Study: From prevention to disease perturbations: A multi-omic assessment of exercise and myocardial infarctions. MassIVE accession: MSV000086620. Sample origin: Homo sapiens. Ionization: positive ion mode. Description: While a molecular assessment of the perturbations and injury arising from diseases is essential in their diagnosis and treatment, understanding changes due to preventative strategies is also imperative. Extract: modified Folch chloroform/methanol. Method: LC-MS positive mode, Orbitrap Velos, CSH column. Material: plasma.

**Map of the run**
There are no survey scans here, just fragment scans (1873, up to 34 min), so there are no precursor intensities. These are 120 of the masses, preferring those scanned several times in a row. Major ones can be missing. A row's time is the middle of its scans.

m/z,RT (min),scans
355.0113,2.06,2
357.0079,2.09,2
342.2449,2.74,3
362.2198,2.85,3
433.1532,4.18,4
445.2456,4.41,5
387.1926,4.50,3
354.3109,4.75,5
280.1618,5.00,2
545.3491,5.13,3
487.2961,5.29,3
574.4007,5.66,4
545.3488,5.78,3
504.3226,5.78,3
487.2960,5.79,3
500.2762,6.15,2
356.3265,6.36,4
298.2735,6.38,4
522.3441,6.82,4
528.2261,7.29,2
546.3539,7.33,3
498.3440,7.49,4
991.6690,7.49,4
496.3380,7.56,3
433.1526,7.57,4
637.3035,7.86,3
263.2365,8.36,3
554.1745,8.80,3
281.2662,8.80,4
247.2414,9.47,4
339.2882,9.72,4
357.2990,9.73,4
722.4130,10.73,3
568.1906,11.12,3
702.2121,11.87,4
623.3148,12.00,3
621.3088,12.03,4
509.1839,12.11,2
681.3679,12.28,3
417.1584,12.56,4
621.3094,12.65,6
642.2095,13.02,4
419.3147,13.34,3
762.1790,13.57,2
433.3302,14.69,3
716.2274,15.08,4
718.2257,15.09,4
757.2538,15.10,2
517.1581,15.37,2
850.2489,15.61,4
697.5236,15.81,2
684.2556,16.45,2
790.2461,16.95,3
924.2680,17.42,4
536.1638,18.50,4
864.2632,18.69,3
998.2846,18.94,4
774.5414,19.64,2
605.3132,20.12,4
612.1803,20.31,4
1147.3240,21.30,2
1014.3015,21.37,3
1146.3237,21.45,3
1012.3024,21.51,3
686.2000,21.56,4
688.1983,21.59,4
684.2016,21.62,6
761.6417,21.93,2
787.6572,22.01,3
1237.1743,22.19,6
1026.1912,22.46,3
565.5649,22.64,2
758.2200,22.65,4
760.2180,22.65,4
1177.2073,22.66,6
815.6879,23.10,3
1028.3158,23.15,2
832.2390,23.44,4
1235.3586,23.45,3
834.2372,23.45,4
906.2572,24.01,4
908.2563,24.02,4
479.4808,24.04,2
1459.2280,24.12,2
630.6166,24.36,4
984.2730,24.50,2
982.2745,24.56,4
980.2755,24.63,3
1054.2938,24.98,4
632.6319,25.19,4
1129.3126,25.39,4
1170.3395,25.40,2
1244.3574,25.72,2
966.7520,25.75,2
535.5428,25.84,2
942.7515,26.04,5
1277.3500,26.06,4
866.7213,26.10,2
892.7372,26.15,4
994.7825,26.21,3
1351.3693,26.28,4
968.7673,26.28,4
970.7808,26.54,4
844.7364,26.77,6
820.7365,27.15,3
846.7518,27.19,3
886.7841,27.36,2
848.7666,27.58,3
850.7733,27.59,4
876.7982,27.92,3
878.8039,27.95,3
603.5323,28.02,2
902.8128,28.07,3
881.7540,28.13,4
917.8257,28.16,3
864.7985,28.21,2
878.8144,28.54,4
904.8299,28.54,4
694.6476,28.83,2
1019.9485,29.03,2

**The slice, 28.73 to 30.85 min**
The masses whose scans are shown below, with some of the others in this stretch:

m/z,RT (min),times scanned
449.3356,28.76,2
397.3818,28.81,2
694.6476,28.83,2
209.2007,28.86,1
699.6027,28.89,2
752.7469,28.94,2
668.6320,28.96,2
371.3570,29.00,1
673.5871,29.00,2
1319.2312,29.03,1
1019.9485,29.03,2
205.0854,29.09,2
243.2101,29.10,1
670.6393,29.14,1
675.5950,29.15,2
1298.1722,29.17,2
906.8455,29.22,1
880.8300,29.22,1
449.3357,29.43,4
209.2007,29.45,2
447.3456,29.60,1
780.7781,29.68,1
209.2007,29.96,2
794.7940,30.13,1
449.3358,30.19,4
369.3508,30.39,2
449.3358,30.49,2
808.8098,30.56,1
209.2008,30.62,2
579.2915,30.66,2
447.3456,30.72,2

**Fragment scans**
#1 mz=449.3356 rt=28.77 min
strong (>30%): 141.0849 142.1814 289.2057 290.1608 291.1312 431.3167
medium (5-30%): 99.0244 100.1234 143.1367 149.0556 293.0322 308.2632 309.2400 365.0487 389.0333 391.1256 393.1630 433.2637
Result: Tentative composition C26H45N2O4+. A better scan would help confirm this. Much of the strong signal is not assigned to this ion.

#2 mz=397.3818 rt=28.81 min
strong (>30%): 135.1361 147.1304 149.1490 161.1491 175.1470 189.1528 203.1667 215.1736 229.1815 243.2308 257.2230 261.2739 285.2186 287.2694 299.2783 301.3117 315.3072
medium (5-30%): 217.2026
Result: Tentative composition C29H49+. A better scan would help confirm this. Much of the strong signal is not assigned to this ion.

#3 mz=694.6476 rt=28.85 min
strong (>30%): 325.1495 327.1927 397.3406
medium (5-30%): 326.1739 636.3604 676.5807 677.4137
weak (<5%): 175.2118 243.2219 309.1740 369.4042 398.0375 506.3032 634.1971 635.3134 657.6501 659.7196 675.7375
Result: Tentative composition C47H84NO2+. A better scan would help confirm this. Much of the strong signal is not assigned to this ion.

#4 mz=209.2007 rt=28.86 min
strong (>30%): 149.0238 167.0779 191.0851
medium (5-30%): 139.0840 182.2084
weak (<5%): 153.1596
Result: Composition C13H25N2+; not identified further. A better scan would help confirm this. Much of the strong signal is not assigned to this ion.

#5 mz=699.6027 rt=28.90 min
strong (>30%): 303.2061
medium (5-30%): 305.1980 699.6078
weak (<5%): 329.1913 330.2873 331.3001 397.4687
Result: Composition C47H80NaO2+; not identified further. A better scan would help confirm this.

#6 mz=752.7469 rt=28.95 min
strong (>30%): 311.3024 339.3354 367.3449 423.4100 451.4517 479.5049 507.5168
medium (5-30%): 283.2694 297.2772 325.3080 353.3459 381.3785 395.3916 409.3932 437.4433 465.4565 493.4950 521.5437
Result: Tentative composition C48H98NO4+.

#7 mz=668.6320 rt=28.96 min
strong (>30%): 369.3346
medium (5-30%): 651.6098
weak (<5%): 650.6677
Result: Tentative composition C45H82NO2+. Much of the strong signal is not assigned to this ion.

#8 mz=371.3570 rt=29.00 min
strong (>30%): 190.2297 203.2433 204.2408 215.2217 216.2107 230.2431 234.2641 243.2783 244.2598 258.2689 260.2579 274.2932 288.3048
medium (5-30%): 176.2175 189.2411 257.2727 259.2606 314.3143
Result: Tentative composition C27H45+. The selected precursor is its M+2 isotope peak.

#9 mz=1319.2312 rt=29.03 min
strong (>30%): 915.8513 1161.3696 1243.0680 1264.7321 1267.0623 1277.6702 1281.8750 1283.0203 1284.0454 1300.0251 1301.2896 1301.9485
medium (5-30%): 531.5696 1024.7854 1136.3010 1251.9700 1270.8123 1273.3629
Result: Composition C90H160NO4+; not identified further. This ion alone may not settle the call. Much of the strong signal is not assigned to this ion.

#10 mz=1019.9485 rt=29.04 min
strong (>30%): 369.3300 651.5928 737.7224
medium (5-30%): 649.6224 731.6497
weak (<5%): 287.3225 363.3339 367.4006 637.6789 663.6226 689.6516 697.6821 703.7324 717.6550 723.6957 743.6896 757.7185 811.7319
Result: Tentative composition C72H123O2+. A better scan would help confirm this. Much of the strong signal is not assigned to this ion.

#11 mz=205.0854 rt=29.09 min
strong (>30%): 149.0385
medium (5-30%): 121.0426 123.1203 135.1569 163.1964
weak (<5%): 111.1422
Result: Ion C12H13O3+, likely [M+H]+ of C12H12O3; structure open.

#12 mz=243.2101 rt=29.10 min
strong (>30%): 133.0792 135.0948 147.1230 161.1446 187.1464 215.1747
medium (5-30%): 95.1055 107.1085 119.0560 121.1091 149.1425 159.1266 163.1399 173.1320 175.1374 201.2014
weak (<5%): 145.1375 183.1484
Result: Composition C18H27+; not identified further. A better scan would help confirm this. Much of the strong signal is not assigned to this ion.

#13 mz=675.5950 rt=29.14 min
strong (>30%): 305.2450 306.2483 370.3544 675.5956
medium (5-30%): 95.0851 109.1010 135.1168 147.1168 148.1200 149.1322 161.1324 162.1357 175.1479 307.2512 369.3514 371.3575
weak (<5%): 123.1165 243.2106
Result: Fragments with one fitting formula: 161.1324 C12H17+, 149.1322 C11H17+, 147.1168 C11H15+, 135.1168 C10H15+, 109.1010 C8H13+, 95.0851 C7H11+. No formula scored well. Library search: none.

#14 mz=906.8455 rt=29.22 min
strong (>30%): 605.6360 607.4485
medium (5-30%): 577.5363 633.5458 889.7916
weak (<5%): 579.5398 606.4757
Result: Tentative composition C57H112NO6+.

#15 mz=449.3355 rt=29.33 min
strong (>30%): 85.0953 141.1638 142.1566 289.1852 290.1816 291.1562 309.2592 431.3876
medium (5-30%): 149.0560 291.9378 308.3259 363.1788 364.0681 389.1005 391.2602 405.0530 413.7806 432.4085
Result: Tentative composition C26H45N2O4+. A better scan would help confirm this. Much of the strong signal is not assigned to this ion.

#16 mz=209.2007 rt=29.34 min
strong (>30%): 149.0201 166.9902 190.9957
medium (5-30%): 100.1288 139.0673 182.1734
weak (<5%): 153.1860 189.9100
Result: Composition C13H25N2+; not identified further. A better scan would help confirm this. Much of the strong signal is not assigned to this ion.

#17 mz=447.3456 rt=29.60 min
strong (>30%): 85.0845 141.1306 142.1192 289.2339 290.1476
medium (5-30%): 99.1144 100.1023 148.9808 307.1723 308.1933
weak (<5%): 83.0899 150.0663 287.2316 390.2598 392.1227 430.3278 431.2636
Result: Tentative composition C28H47O4+. A better scan would help confirm this. Much of the strong signal is not assigned to this ion.

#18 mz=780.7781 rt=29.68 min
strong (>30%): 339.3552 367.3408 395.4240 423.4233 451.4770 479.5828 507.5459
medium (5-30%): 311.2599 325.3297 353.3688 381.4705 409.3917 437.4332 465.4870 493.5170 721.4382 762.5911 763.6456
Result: Tentative composition C50H102NO4+.

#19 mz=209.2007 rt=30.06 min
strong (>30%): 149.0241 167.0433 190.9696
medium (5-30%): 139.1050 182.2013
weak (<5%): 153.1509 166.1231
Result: Composition C13H25N2+; not identified further. A better scan would help confirm this. Much of the strong signal is not assigned to this ion.

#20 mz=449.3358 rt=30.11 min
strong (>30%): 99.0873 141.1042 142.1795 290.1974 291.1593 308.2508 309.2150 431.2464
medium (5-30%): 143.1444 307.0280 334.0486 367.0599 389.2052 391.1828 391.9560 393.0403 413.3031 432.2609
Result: Tentative composition C26H45N2O4+. A better scan would help confirm this.

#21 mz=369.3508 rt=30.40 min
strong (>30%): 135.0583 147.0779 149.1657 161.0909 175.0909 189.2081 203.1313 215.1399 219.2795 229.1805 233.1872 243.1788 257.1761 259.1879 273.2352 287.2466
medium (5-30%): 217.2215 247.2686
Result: Composition C27H45+; not identified further. A better scan would help confirm this. Much of the strong signal is not assigned to this ion.

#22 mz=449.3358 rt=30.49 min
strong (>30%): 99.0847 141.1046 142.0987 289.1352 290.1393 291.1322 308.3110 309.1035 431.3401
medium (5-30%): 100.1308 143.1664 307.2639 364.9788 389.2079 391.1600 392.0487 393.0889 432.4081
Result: Tentative composition C26H45N2O4+. A better scan would help confirm this. Much of the strong signal is not assigned to this ion.

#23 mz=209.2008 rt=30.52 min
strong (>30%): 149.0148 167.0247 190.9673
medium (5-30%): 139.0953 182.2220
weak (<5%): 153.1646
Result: Reads as siloxane background ion. A better scan would help confirm this. Confidence 0.88.

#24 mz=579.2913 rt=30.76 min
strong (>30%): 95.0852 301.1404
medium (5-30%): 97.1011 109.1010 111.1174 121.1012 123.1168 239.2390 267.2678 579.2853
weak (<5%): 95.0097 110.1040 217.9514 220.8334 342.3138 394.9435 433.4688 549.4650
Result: Tentative composition C32H44NaO8+. Confidence 0.59.
Assigned peaks:
m/z 301.1404 C16H22NaO4+
m/z 267.2678 C18H35O+
m/z 123.1168 C9H15+
m/z 121.1012 C9H13+
m/z 111.1174 C8H15+
m/z 109.1010 C8H13+
m/z 97.1011 C7H13+
m/z 95.0852 C7H11+
m/z 95.0097 C3H4NaO2+

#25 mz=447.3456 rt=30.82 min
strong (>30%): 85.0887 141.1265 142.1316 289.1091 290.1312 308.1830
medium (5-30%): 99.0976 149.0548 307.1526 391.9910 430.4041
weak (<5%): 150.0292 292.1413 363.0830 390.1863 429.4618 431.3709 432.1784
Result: Tentative composition C28H47O4+. Much of the strong signal is not assigned to this ion.

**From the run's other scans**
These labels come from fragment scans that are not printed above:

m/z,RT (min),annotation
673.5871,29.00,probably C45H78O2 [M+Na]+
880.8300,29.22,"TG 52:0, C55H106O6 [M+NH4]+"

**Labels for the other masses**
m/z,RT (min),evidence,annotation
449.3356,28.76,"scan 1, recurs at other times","tentatively C26H45N2O4+ (the spectrum may be mixed) (perhaps background, or a peak's tail)"
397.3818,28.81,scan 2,tentatively C29H49+ (the spectrum may be mixed)
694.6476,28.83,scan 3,tentatively C47H84NO2+ (the spectrum may be mixed)
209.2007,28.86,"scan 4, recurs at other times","probably C13H25N2+ (the spectrum may be mixed) (perhaps background, or a peak's tail)"
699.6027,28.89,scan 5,probably C47H80NaO2+
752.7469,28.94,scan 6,tentatively C48H98NO4+
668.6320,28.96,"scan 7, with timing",probably [M+NH4]+ of the molecule that gives 673.5871 (C45H78O2)
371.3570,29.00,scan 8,perhaps an isotope peak of C27H45+
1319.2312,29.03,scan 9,probably C90H160NO4+ (the spectrum may be mixed)
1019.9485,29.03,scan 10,tentatively C72H123O2+ (the spectrum may be mixed)
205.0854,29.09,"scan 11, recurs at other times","probably C12H12O3 [M+H]+ (perhaps background, or a peak's tail)"
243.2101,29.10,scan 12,probably C18H27+ (the spectrum may be mixed)
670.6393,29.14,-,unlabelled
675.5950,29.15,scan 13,unlabelled
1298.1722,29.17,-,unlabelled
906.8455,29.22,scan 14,tentatively C57H112NO6+
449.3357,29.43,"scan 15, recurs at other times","tentatively C26H45N2O4+ (the spectrum may be mixed) (perhaps background, or a peak's tail)"
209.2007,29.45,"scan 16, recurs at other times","probably C13H25N2+ (the spectrum may be mixed) (perhaps background, or a peak's tail)"
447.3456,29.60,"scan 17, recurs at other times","tentatively C28H47O4+ (the spectrum may be mixed) (perhaps background, or a peak's tail)"
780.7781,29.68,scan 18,tentatively C50H102NO4+
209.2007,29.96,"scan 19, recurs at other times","probably C13H25N2+ (the spectrum may be mixed) (perhaps background, or a peak's tail)"
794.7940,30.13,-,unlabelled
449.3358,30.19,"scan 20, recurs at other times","tentatively C26H45N2O4+ (perhaps background, or a peak's tail)"
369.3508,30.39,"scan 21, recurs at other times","probably C27H45+ (the spectrum may be mixed) (perhaps background, or a peak's tail)"
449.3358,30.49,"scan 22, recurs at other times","tentatively C26H45N2O4+ (the spectrum may be mixed) (perhaps background, or a peak's tail)"
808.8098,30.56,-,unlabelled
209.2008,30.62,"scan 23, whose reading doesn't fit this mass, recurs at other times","unlabelled (perhaps background, or a peak's tail)"
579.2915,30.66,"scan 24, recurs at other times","tentatively C32H44NaO8+ (perhaps background, or a peak's tail)"
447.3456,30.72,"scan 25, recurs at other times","tentatively C28H47O4+ (the spectrum may be mixed) (perhaps background, or a peak's tail)"

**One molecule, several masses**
- At 29.00 min, 2 masses probably come from one molecule, C45H78O2: 673.5871 [M+Na]+ and 668.6320 [M+NH4]+.